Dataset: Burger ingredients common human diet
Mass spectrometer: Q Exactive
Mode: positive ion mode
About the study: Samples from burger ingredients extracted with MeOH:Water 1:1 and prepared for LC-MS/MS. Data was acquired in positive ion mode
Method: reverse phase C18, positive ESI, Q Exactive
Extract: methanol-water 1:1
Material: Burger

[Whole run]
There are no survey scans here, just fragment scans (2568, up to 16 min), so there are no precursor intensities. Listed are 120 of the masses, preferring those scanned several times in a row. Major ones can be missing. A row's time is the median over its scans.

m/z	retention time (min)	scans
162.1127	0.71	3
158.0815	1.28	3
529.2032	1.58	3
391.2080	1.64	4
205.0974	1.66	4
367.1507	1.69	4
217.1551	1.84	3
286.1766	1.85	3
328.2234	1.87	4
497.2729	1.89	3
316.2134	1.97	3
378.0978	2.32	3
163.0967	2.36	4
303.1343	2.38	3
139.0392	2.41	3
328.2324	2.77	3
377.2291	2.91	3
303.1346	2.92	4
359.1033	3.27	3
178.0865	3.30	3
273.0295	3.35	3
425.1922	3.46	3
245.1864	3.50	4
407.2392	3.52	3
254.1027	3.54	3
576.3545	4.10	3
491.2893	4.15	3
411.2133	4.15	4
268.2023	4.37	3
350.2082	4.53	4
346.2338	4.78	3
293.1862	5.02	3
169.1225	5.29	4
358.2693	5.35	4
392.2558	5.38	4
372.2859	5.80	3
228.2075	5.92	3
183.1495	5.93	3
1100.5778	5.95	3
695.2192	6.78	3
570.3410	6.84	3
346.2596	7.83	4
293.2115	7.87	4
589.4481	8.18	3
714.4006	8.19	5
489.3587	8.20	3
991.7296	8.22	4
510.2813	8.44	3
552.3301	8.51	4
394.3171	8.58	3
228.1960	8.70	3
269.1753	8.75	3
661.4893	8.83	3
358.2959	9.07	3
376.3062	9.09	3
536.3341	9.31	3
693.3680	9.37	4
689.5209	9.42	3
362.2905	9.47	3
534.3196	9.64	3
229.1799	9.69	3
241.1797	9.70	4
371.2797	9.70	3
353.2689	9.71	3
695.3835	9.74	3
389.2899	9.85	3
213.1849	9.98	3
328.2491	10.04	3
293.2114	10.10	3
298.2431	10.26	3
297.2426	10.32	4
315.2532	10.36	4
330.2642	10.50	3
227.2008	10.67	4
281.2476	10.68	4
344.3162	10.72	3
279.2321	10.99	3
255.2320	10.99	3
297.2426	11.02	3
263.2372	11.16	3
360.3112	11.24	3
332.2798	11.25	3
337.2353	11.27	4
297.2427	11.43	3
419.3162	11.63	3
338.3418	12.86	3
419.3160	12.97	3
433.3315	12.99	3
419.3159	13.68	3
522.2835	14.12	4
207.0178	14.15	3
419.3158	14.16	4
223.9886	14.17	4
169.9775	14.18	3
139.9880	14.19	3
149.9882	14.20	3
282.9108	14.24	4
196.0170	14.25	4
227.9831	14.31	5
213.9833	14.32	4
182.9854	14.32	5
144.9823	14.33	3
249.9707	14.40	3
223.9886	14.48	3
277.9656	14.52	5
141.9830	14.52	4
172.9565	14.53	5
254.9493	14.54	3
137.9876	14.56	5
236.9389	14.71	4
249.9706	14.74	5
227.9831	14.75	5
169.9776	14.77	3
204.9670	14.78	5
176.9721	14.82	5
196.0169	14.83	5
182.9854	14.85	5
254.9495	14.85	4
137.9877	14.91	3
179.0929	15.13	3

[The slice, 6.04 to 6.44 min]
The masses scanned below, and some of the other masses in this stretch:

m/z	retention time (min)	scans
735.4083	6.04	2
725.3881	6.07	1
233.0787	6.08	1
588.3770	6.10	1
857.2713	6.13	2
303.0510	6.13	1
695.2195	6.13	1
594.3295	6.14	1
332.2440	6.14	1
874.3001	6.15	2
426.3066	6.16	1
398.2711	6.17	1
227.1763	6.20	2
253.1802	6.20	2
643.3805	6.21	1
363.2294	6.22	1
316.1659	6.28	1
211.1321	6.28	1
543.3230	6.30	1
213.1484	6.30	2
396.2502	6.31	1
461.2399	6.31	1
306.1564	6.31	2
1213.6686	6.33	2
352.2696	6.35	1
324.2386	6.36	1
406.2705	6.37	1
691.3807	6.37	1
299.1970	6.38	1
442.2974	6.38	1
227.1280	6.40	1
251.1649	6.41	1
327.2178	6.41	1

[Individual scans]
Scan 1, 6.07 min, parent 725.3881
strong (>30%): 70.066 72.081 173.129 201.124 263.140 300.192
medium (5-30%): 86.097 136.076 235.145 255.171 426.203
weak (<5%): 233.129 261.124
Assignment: Ion C37H53N6O9+, likely [M+H]+ of C37H52N6O9; structure open. (p = 0.98). Class: Carboxylic acids and derivatives.
Ranked candidates for C37H52N6O9 [M+H]+: CC(C)CC(NC(=O)C(N)CO)C(=O)NC(C(=O)NC(Cc1ccc(O)cc1)C(=O)N1CCCC1C(=O)NC(Cc1ccccc1)C(=O)O)C(C)C (in silico) 17%; CCC(C)C(NC(=O)C(N)CO)C(=O)NC(C(=O)NC(Cc1ccc(O)cc1)C(=O)N1CCCC1C(=O)NC(Cc1ccccc1)C(=O)O)C(C)C (in silico) 5%; not listed 78%
Assigned peaks: 426.203 = C23H28N3O5+; 300.192 = C14H26N3O4+; 263.140 = C14H19N2O3+; 255.171 = C13H23N2O3+; 235.145 = C13H19N2O2+; 233.129 = C13H17N2O2+; 201.124 = C9H17N2O3+; 173.129 = C8H17N2O2+; 136.076 = C8H10NO+; 86.097 = C5H12N+; 72.081 = C4H10N+; 70.066 = C4H8N+

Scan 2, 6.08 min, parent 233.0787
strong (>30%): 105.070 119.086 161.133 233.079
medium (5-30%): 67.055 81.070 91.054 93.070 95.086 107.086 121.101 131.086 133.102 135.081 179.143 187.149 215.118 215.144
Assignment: Best ion formula, uncertain: C11H14NaO4+. (p = 0.53).
Assigned peaks: 233.079 = C11H14NaO4+ precursor; 135.081 = C9H11O+ (loss of C2H3NaO3); 131.086 = C10H11+; 121.101 = C9H13+; 119.086 = C9H11+; 107.086 = C8H11+; 105.070 = C8H9+; 95.086 = C7H11+; 93.070 = C7H9+; 91.054 = C7H7+; 81.070 = C6H9+; 67.055 = C5H7+

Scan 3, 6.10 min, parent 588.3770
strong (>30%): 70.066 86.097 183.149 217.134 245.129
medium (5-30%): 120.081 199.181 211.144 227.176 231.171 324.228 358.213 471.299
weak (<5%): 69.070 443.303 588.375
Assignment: Tentatively CCC(C)C(NC(=O)C1CCCN1C(=O)C(N)Cc1ccccc1)C(=O)NC(CC(C)C)C(=O)NC(C(=O)O)C(C)C or a related isomer (C31H49N5O6, [M+H]+). (p = 0.53). Class: Polypeptides.
Assigned peaks: 588.375 = C31H50N5O6+ precursor; 443.303 = C25H39N4O3+; 358.213 = C20H28N3O3+; 324.228 = C17H30N3O3+; 245.129 = C14H17N2O2+; 231.171 = C11H23N2O3+; 227.176 = C12H23N2O2+; 217.134 = C13H17N2O+; 211.144 = C11H19N2O2+; 199.181 = C11H23N2O+; 183.149 = C10H19N2O+; 120.081 = C8H10N+; 86.097 = C5H12N+; 70.066 = C4H8N+

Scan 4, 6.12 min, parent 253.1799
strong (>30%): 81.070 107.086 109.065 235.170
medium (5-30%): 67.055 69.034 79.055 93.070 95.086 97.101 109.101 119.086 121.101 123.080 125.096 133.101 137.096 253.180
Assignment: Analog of FA 18:3;O; mass difference -42.0470, -C3H6. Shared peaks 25, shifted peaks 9. Formula C15H24O3, [M+H]+. The scaffold is a hypothesis.
Assigned peaks: 253.180 = C15H25O3+ precursor; 235.170 = C15H23O2+ (loss of H2O); 137.096 = C9H13O+; 133.101 = C10H13+; 125.096 = C8H13O+; 123.080 = C8H11O+; 121.101 = C9H13+; 119.086 = C9H11+; 109.101 = C8H13+; 109.065 = C7H9O+; 107.086 = C8H11+; 97.101 = C7H13+; 95.086 = C7H11+; 93.070 = C7H9+; 81.070 = C6H9+; 79.055 = C6H7+; 69.034 = C4H5O+; 67.055 = C5H7+

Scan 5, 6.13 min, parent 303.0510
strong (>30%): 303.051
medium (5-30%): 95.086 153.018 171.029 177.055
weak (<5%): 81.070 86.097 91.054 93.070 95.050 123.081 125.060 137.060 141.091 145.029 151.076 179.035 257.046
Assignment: Losses from the precursor: CH2O2 to 257.046. Low-mass fragments fit 171.029 C7H7O5+, 95.086 C7H11+, 95.050 C6H7O+, 93.070 C7H9+, 91.054 C7H7+, 86.097 C5H12N+, 81.070 C6H9+. Commonly read as 86.097 (leucine or isoleucine immonium), though other structures fit. No formula scored well. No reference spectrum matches.

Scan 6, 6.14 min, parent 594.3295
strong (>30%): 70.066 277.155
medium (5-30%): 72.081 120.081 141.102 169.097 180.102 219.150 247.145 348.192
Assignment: Low-mass fragments fit 169.097 C8H13N2O2+, 141.102 C7H13N2O+, 120.081 C8H10N+, 72.081 C4H10N+, 70.066 C4H8N+. Commonly read as 120.081 (phenylalanine immonium), 70.066 (proline immonium), though other structures fit. Formula candidates: C32H44N5O6+, score 0.14. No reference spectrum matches.

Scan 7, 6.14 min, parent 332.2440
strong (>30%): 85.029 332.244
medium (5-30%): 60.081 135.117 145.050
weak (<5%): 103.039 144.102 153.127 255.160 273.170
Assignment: Level 3: CAR 10:0;O | C17H33NO5 | [M+H]+. Only the carbons, unsaturation and extra oxygens of the chain are known.
Assigned peaks: 332.244 = C17H34NO5+ precursor; 273.170 = C14H25O5+ (loss of C3H9N); 255.160 = C14H23O4+; 153.127 = C10H17O+; 145.050 = C6H9O4+; 135.117 = C10H15+; 103.039 = C4H7O3+; 85.029 = C4H5O2+; 60.081 = C3H10N+

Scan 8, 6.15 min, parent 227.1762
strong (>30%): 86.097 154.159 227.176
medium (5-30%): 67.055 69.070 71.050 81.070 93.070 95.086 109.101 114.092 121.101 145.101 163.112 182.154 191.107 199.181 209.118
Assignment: Best ion formula, uncertain: C12H23N2O2+. (p = 0.80). Class: Carboxylic acids and derivatives.
Ranked candidates: Cyclo(L-leucyl-leucyl), CC(C)CC1NC(=O)C(CC(C)C)NC1=O as [M+H]+ 15%; Cyclo-(Leu-Ile), CCC(C)C1N=C(O)C(CC(C)C)N=C1O as [M+H]+ 12%; Leucylleucine, CC(C)CC(N)C(=O)NC(CC(C)C)C(=O)O as [M+H-H2O]+ 10%; not listed 63%
Assigned peaks: 227.176 = C12H23N2O2+ precursor; 199.181 = C11H23N2O+ (loss of CO); 182.154 = C11H20NO+ (loss of CH3NO); 163.112 = C11H15O+; 154.159 = C10H20N+ (loss of C2H3NO2); 145.101 = C11H13+; 121.101 = C9H13+; 114.092 = C6H12NO+; 109.101 = C8H13+; 95.086 = C7H11+; 93.070 = C7H9+; 86.097 = C5H12N+; 81.070 = C6H9+; 71.050 = C4H7O+; 69.070 = C5H9+; 67.055 = C5H7+

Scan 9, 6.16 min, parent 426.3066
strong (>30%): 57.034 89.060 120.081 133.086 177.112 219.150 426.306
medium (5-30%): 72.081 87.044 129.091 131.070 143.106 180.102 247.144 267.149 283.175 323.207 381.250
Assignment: Best ion formula, uncertain: C20H44NO8+. (p = 0.67).
Assigned peaks: 426.306 = C20H44NO8+ precursor; 381.250 = C18H37O8+ (loss of C2H7N); 323.207 = C15H31O7+; 283.175 = C12H27O7+; 180.102 = C10H14NO2+; 177.112 = C8H17O4+; 143.106 = C8H15O2+; 133.086 = C6H13O3+; 131.070 = C6H11O3+; 129.091 = C7H13O2+; 89.060 = C4H9O2+; 87.044 = C4H7O2+; 57.034 = C3H5O+

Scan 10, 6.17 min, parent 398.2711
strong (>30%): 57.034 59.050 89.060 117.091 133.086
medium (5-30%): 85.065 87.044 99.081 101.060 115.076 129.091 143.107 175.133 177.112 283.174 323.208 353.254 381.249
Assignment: Low-mass fragments fit 143.107 C8H15O2+, 133.086 C6H13O3+, 129.091 C7H13O2+, 117.091 C6H13O2+, 115.076 C6H11O2+, 101.060 C5H9O2+, 99.081 C6H11O+, 89.060 C4H9O2+, 87.044 C4H7O2+, 85.065 C5H9O+, 59.050 C3H7O+, 57.034 C3H5O+. Commonly read as 133.086 (polyethylene glycol unit), 89.060 (polyethylene glycol unit), though other structures fit. No formula scored well. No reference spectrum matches.

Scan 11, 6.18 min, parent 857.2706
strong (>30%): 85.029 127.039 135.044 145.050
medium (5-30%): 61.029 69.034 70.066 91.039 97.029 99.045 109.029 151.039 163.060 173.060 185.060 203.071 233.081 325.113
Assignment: Tentatively OCC1OC(OCC2OC(Oc3cc4c(cc3C3OCC5C(c6ccc7c(c6)OCO7)OCC35)OCO4)C(OC3OC(CO)C(O)C(O)C3O)C(O)C2O)C(O)C(O)C1O or a related isomer (C38H48O22, [M+H]+). (p = 0.52).
Ranked candidates for C38H48O22 [M+H]+: OCC1OC(OCC2OC(Oc3cc4c(cc3C3OCC5C(c6ccc7c(c6)OCO7)OCC35)OCO4)C(OC3OC(CO)C(O)C(O)C3O)C(O)C2O)C(O)C(O)C1O 28%; OCC1OC(OCC2OC(Oc3cc4c(cc3C3OCC5C(c6ccc7c(c6)OCO7)OCC35)OCO4)C(O)C(OC3OC(CO)C(O)C(O)C3O)C2O)C(O)C(O)C1O 12%; OCC1OC(OCC2OC(OCC3OC(Oc4cc5c(cc4C4OCC6C(c7ccc8c(c7)OCO8)OCC46)OCO5)C(O)C(O)C3O)C(O)C(O)C2O)C(O)C(O)C1O 7%; not listed 53%
Assigned peaks: 325.113 = C12H21O10+; 233.081 = C13H13O4+; 203.071 = C12H11O3+; 185.060 = C12H9O2+; 173.060 = C11H9O2+; 163.060 = C6H11O5+; 151.039 = C8H7O3+; 145.050 = C6H9O4+; 135.044 = C8H7O2+; 127.039 = C6H7O3+; 109.029 = C6H5O2+; 99.045 = C5H7O2+; 97.029 = C5H5O2+; 91.039 = C3H7O3+; 85.029 = C4H5O2+; 69.034 = C4H5O+; 61.029 = C2H5O2+

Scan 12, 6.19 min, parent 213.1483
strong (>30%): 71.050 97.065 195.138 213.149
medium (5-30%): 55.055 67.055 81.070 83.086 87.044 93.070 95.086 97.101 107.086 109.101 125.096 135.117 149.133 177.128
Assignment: The ion is C12H21O3+. (p = 1.00).
Assigned peaks: 213.149 = C12H21O3+ precursor; 195.138 = C12H19O2+ (loss of H2O); 177.128 = C12H17O+ (loss of 2 H2O); 149.133 = C11H17+ (loss of CH2O2 + H2O); 135.117 = C10H15+ (loss of C2H6O3); 125.096 = C8H13O+ (loss of C4H8O2); 109.101 = C8H13+; 107.086 = C8H11+; 97.101 = C7H13+; 97.065 = C6H9O+; 95.086 = C7H11+; 93.070 = C7H9+; 87.044 = C4H7O2+; 83.086 = C6H11+; 81.070 = C6H9+; 71.050 = C4H7O+; 67.055 = C5H7+; 55.055 = C4H7+

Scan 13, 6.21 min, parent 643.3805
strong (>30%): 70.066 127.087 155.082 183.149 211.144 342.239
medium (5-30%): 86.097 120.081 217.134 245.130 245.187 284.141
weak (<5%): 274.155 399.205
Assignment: Ion C33H51N6O7+, likely [M+H]+ of C33H50N6O7; structure open. (p = 0.98). Class: Polypeptides.
Ranked candidates for C33H50N6O7 [M+H]+: CCC(C)C(NC(=O)C(NC(=O)C1CCCN1C(=O)C(Cc1ccccc1)NC(=O)C1CCCN1C(=O)CN)C(C)CC)C(=O)O 20%; CCC(C)C(NC(=O)C1CCCN1C(=O)C(Cc1ccccc1)NC(=O)C1CCCN1C(=O)CN)C(=O)NC(CC(C)C)C(=O)O 8%; not listed 72%
Assigned peaks: 342.239 = C17H32N3O4+; 274.155 = C15H20N3O2+; 245.187 = C12H25N2O3+; 217.134 = C13H17N2O+; 211.144 = C11H19N2O2+; 183.149 = C10H19N2O+; 155.082 = C7H11N2O2+; 127.087 = C6H11N2O+; 120.081 = C8H10N+; 86.097 = C5H12N+; 70.066 = C4H8N+

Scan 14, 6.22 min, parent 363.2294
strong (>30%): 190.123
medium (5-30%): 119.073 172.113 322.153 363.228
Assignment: Low-mass fragments fit 172.113 C12H14N+. Formula candidates: C20H31N2O4+, score 0.13. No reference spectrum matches.

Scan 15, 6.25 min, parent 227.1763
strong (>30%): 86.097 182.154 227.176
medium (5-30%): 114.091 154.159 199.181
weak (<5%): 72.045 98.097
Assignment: The ion is C12H23N2O2+. (p = 1.00).
Assigned peaks: 227.176 = C12H23N2O2+ precursor; 199.181 = C11H23N2O+ (loss of CO); 182.154 = C11H20NO+ (loss of CH3NO); 154.159 = C10H20N+ (loss of C2H3NO2); 114.091 = C6H12NO+; 86.097 = C5H12N+

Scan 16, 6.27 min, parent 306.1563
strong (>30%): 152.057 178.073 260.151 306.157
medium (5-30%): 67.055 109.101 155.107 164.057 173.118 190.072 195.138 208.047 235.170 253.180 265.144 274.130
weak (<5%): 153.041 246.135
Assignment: Losses from the precursor: CH4O to 274.130, CH2O2 to 260.151. Formula candidates: C14H20N5O3+, score 0.81; C14H28NO2S2+, score 0.19. If right, neutral C14H19N5O3, [M+H]+. Under C14H20N5O3+: assigned product ions: 274.130 C13H16N5O2+, 260.151 C13H18N5O+, 246.135 C12H16N5O+, 208.047 C7H6N5O3+, 190.072 C8H8N5O+, 178.073 C7H8N5O+, 173.118 C9H17O3+, 164.057 C6H6N5O+, 155.107 C9H15O2+, 153.041 C5H5N4O2+, 152.057 C5H6N5O+, 109.101 C8H13+, 67.055 C5H7+. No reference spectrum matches.

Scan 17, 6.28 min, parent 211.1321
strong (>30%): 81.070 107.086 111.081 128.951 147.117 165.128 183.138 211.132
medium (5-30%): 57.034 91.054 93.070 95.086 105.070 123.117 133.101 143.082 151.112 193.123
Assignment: The ion is C12H19O3+. (p = 1.00).
Assigned peaks: 211.132 = C12H19O3+ precursor; 193.123 = C12H17O2+ (loss of H2O); 183.138 = C11H19O2+ (loss of CO); 165.128 = C11H17O+ (loss of CH2O2); 151.112 = C10H15O+ (loss of C2H4O2); 147.117 = C11H15+ (loss of CH2O2 + H2O); 133.101 = C10H13+ (loss of C2H6O3); 123.117 = C9H15+ (loss of C3H4O3); 111.081 = C7H11O+; 107.086 = C8H11+; 105.070 = C8H9+; 95.086 = C7H11+; 93.070 = C7H9+; 91.054 = C7H7+; 81.070 = C6H9+; 57.034 = C3H5O+

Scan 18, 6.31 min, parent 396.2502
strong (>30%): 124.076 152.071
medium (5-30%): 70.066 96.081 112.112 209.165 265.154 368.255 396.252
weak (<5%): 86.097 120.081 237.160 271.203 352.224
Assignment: Best ion formula, uncertain: C20H34N3O5+. (p = 0.55).
Assigned peaks: 396.252 = C20H34N3O5+ precursor; 368.255 = C19H34N3O4+ (loss of CO); 271.203 = C14H27N2O3+; 265.154 = C14H21N2O3+; 237.160 = C13H21N2O2+; 209.165 = C12H21N2O+; 152.071 = C8H10NO2+; 124.076 = C7H10NO+; 112.112 = C7H14N+; 96.081 = C6H10N+; 86.097 = C5H12N+; 70.066 = C4H8N+

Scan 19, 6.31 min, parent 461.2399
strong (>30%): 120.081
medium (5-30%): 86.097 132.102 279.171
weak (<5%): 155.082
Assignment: Ion C23H33N4O6+, likely [M+H]+ of C23H32N4O6; structure open. (p = 0.88).
Ranked candidates for C23H32N4O6 [M+H]+: CC(C)CC(NC(=O)C(Cc1ccccc1)NC(=O)C(C)NC(=O)C1CCC(=O)N1)C(=O)O (in silico) 10%; CCC(C)C(NC(=O)C(Cc1ccccc1)NC(=O)C(C)NC(=O)C1CCC(=O)N1)C(=O)O (in silico) 5%; not listed 85%
Assigned peaks: 279.171 = C15H23N2O3+; 132.102 = C6H14NO2+; 120.081 = C8H10N+; 86.097 = C5H12N+

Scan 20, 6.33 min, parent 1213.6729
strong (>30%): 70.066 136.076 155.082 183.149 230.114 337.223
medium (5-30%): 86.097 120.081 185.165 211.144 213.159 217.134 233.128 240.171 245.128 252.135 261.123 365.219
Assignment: Low-mass fragments fit 155.082 C7H11N2O2+, 136.076 C8H10NO+, 120.081 C8H10N+, 86.097 C5H12N+, 70.066 C4H8N+. Commonly read as 136.076 (tyrosine immonium), 86.097 (leucine or isoleucine immonium), 70.066 (proline immonium), though other structures fit. No formula scored well. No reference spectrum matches.

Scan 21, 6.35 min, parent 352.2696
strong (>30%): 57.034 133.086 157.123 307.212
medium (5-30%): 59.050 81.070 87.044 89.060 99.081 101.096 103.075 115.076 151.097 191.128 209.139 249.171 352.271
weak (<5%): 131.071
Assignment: Best ion formula, uncertain: C17H38NO6+. (p = 0.86).
Assigned peaks: 352.271 = C17H38NO6+ precursor; 307.212 = C15H31O6+ (loss of C2H7N); 249.171 = C12H25O5+; 209.139 = C9H21O5+; 191.128 = C9H19O4+; 157.123 = C9H17O2+; 151.097 = C6H15O4+; 133.086 = C6H13O3+; 115.076 = C6H11O2+; 103.075 = C5H11O2+; 101.096 = C6H13O+; 99.081 = C6H11O+; 89.060 = C4H9O2+; 87.044 = C4H7O2+; 81.070 = C6H9+; 59.050 = C3H7O+; 57.034 = C3H5O+

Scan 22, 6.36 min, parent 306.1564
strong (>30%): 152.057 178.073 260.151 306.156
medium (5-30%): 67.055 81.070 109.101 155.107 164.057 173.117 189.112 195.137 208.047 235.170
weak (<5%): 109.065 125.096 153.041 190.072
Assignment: Losses from the precursor: CH2O2 to 260.151. Formula candidates: C14H20N5O3+, score 0.85; C14H28NO2S2+, score 0.15. If right, neutral C14H19N5O3, [M+H]+. Under C14H20N5O3+: fragment formulas: 260.151 C13H18N5O+, 208.047 C7H6N5O3+, 190.072 C8H8N5O+, 178.073 C7H8N5O+, 173.117 C9H17O3+, 164.057 C6H6N5O+, 155.107 C9H15O2+, 153.041 C5H5N4O2+, 152.057 C5H6N5O+, 125.096 C8H13O+, 109.101 C8H13+, 109.065 C7H9O+, 81.070 C6H9+, 67.055 C5H7+. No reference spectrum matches.

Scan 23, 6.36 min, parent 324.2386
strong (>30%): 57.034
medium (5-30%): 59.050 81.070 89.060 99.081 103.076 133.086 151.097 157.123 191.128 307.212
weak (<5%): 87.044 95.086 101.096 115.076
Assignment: Ion C15H34NO6+, likely [M+NH4]+ of C15H30O6; structure open. (p = 0.99). Class: Organooxygen compounds.
Ranked candidates for C15H30O6 [M+NH4]+: C=CCOCC(C)OCC(C)OCCOCCOCCO (in silico) 14%; not listed 86%
Assigned peaks: 307.212 = C15H31O6+ (loss of NH3); 191.128 = C9H19O4+; 157.123 = C9H17O2+; 151.097 = C6H15O4+; 133.086 = C6H13O3+; 115.076 = C6H11O2+; 103.076 = C5H11O2+; 101.096 = C6H13O+; 99.081 = C6H11O+; 95.086 = C7H11+; 89.060 = C4H9O2+; 87.044 = C4H7O2+; 81.070 = C6H9+; 59.050 = C3H7O+; 57.034 = C3H5O+

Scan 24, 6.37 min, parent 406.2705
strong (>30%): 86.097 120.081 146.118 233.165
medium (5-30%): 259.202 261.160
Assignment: Ion C22H36N3O4+, likely [M+H]+ of C22H35N3O4; structure open. (p = 0.99). Class: Polypeptides.
Assigned peaks: 261.160 = C15H21N2O2+; 259.202 = C13H27N2O3+; 233.165 = C14H21N2O+; 146.118 = C7H16NO2+; 120.081 = C8H10N+; 86.097 = C5H12N+

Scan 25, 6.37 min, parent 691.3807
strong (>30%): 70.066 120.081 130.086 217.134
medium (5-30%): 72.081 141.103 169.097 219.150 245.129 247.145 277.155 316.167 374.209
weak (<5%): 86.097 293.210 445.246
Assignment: Best ion formula, uncertain: C37H51N6O7+. (p = 0.75).
Ranked candidates for C37H50N6O7 [M+H]+: CC(NC(=O)C(NC(=O)C(N)Cc1ccccc1)C(C)C)C(=O)N1CCCC1C(=O)NC(Cc1ccccc1)C(=O)N1CCCC1(C=O)CO 15%; COC(=O)C1CCCN1C(=O)C(Cc1ccccc1)NC(=O)C1CCCN1C(=O)C(C)NC(=O)C(NC(=O)C(N)Cc1ccccc1)C(C)C (in silico) 5%; not listed 80%
Assigned peaks: 316.167 = C17H22N3O3+; 277.155 = C15H21N2O3+; 247.145 = C14H19N2O2+; 245.129 = C14H17N2O2+; 219.150 = C13H19N2O+; 217.134 = C13H17N2O+; 169.097 = C8H13N2O2+; 141.103 = C7H13N2O+; 130.086 = C6H12NO2+; 120.081 = C8H10N+; 72.081 = C4H10N+; 70.066 = C4H8N+

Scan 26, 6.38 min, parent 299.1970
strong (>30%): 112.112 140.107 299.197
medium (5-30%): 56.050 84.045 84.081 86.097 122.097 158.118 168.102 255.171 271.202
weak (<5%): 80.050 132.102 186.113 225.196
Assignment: The ion is C15H27N2O4+. (p = 0.98). Class: Carboxylic acids and derivatives.
Assigned peaks: 299.197 = C15H27N2O4+ precursor; 271.202 = C14H27N2O3+ (loss of CO); 255.171 = C13H23N2O3+ (loss of C2H4O); 225.196 = C13H25N2O+ (loss of C2H2O3); 168.102 = C9H14NO2+; 158.118 = C8H16NO2+; 140.107 = C8H14NO+; 132.102 = C6H14NO2+; 122.097 = C8H12N+; 112.112 = C7H14N+; 86.097 = C5H12N+; 84.081 = C5H10N+; 84.045 = C4H6NO+; 56.050 = C3H6N+

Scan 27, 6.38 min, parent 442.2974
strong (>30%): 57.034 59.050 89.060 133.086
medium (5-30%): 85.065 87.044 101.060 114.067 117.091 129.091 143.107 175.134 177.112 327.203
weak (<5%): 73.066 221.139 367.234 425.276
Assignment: Low-mass fragments fit 143.107 C8H15O2+, 133.086 C6H13O3+, 129.091 C7H13O2+, 117.091 C6H13O2+, 101.060 C5H9O2+, 89.060 C4H9O2+, 87.044 C4H7O2+, 85.065 C5H9O+, 59.050 C3H7O+, 57.034 C3H5O+. Commonly read as 133.086 (polyethylene glycol unit), 89.060 (polyethylene glycol unit), though other structures fit. No formula scored well. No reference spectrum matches.

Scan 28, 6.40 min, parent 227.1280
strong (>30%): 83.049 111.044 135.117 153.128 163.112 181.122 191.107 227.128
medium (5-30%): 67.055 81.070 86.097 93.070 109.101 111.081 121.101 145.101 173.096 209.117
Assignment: Formula C12H18O4 ([M+H]+), rings plus double bonds: 4. No structure assigned.
Assigned peaks: 227.128 = C12H19O4+ precursor; 209.117 = C12H17O3+ (loss of H2O); 191.107 = C12H15O2+ (loss of 2 H2O); 181.122 = C11H17O2+ (loss of CH2O2); 173.096 = C12H13O+ (loss of 3 H2O); 163.112 = C11H15O+ (loss of CH2O2 + H2O); 153.128 = C10H17O+ (loss of C2H2O3); 145.101 = C11H13+; 135.117 = C10H15+ (loss of C2H4O4); 121.101 = C9H13+; 111.081 = C7H11O+; 111.044 = C6H7O2+; 109.101 = C8H13+; 93.070 = C7H9+; 83.049 = C5H7O+; 81.070 = C6H9+; 67.055 = C5H7+

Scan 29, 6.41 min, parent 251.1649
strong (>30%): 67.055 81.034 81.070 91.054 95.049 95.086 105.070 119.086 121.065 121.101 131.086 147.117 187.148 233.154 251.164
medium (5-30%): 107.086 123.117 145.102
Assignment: Formula C15H22O3 ([M+H]+), rings plus double bonds: 5. No structure assigned.
Assigned peaks: 251.164 = C15H23O3+ precursor; 233.154 = C15H21O2+ (loss of H2O); 187.148 = C14H19+ (loss of CH2O2 + H2O); 147.117 = C11H15+; 145.102 = C11H13+; 131.086 = C10H11+; 123.117 = C9H15+; 121.101 = C9H13+; 121.065 = C8H9O+; 119.086 = C9H11+; 107.086 = C8H11+; 105.070 = C8H9+; 95.086 = C7H11+; 95.049 = C6H7O+; 91.054 = C7H7+; 81.070 = C6H9+; 81.034 = C5H5O+; 67.055 = C5H7+

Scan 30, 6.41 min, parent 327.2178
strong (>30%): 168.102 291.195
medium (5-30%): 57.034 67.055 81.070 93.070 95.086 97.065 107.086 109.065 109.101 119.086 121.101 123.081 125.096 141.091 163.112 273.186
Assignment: Ion C18H31O5+, likely [M+H]+ of C18H30O5; structure open. (p = 0.77).
Assigned peaks: 291.195 = C18H27O3+ (loss of 2 H2O); 273.186 = C18H25O2+ (loss of 3 H2O); 163.112 = C11H15O+; 141.091 = C8H13O2+; 125.096 = C8H13O+; 123.081 = C8H11O+; 121.101 = C9H13+; 119.086 = C9H11+; 109.101 = C8H13+; 109.065 = C7H9O+; 107.086 = C8H11+; 97.065 = C6H9O+; 95.086 = C7H11+; 93.070 = C7H9+; 81.070 = C6H9+; 67.055 = C5H7+; 57.034 = C3H5O+

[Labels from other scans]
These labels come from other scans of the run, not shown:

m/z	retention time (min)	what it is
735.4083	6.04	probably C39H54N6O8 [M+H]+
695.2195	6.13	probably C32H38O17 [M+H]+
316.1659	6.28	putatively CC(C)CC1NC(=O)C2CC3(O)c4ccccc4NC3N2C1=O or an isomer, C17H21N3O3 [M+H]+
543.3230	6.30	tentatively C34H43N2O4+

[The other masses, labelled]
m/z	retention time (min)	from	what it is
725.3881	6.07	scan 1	probably C37H52N6O9 [M+H]+
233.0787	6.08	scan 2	tentatively C11H14NaO4+
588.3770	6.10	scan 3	tentatively CCC(C)C(NC(=O)C1CCCN1C(=O)C(N)Cc1ccccc1)C(=O)NC(CC(C)C)C(=O)NC(C(=O)O)C(C)C or an isomer, C31H49N5O6 [M+H]+
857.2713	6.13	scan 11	tentatively OCC1OC(OCC2OC(Oc3cc4c(cc3C3OCC5C(c6ccc7c(c6)OCO7)OCC35)OCO4)C(OC3OC(CO)C(O)C(O)C3O)C(O)C2O)C(O)C(O)C1O or an isomer, C38H48O22 [M+H]+
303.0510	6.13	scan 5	unknown
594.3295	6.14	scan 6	unknown
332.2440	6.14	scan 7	CAR 10:0;O, C17H33NO5 [M+H]+
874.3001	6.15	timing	probably [M+NH4]+ of the molecule that gives 857.2713 (C38H48O22)
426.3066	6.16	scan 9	tentatively C20H44NO8+
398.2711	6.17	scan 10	unknown
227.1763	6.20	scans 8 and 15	tentatively C12H23N2O2+
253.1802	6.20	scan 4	probably C15H24O3 [M+H]+
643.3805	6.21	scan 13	probably C33H50N6O7 [M+H]+
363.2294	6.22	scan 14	unknown
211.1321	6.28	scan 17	C12H19O3+
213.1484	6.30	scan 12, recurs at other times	C12H21O3+ (perhaps background, or a peak's tail)
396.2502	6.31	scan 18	tentatively C20H34N3O5+
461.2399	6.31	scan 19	probably C23H32N4O6 [M+H]+
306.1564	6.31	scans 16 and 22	unknown
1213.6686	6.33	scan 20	unknown
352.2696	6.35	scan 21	tentatively C17H38NO6+, in a PEG-type series, so probably a contaminant
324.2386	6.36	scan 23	probably C15H30O6 [M+NH4]+
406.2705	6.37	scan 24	probably C22H35N3O4 [M+H]+
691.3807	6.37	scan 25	tentatively C37H51N6O7+
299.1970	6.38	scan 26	C15H27N2O4+
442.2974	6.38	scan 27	unknown
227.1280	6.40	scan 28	probably C12H18O4 [M+H]+
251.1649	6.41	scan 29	probably C15H22O3 [M+H]+
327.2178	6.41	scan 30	probably C18H30O5 [M+H]+

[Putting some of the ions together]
- At 6.13 min, 2 masses probably come from one molecule, tentatively OCC1OC(OCC2OC(Oc3cc4c(cc3C3OCC5C(c6ccc7c(c6)OCO7)OCC35)OCO4)C(OC3OC(CO)C(O)C(O)C3O)C(O)C2O)C(O)C(O)C1O or an isomer (C38H48O22): 857.2713 [M+H]+ and 874.3001 [M+NH4]+.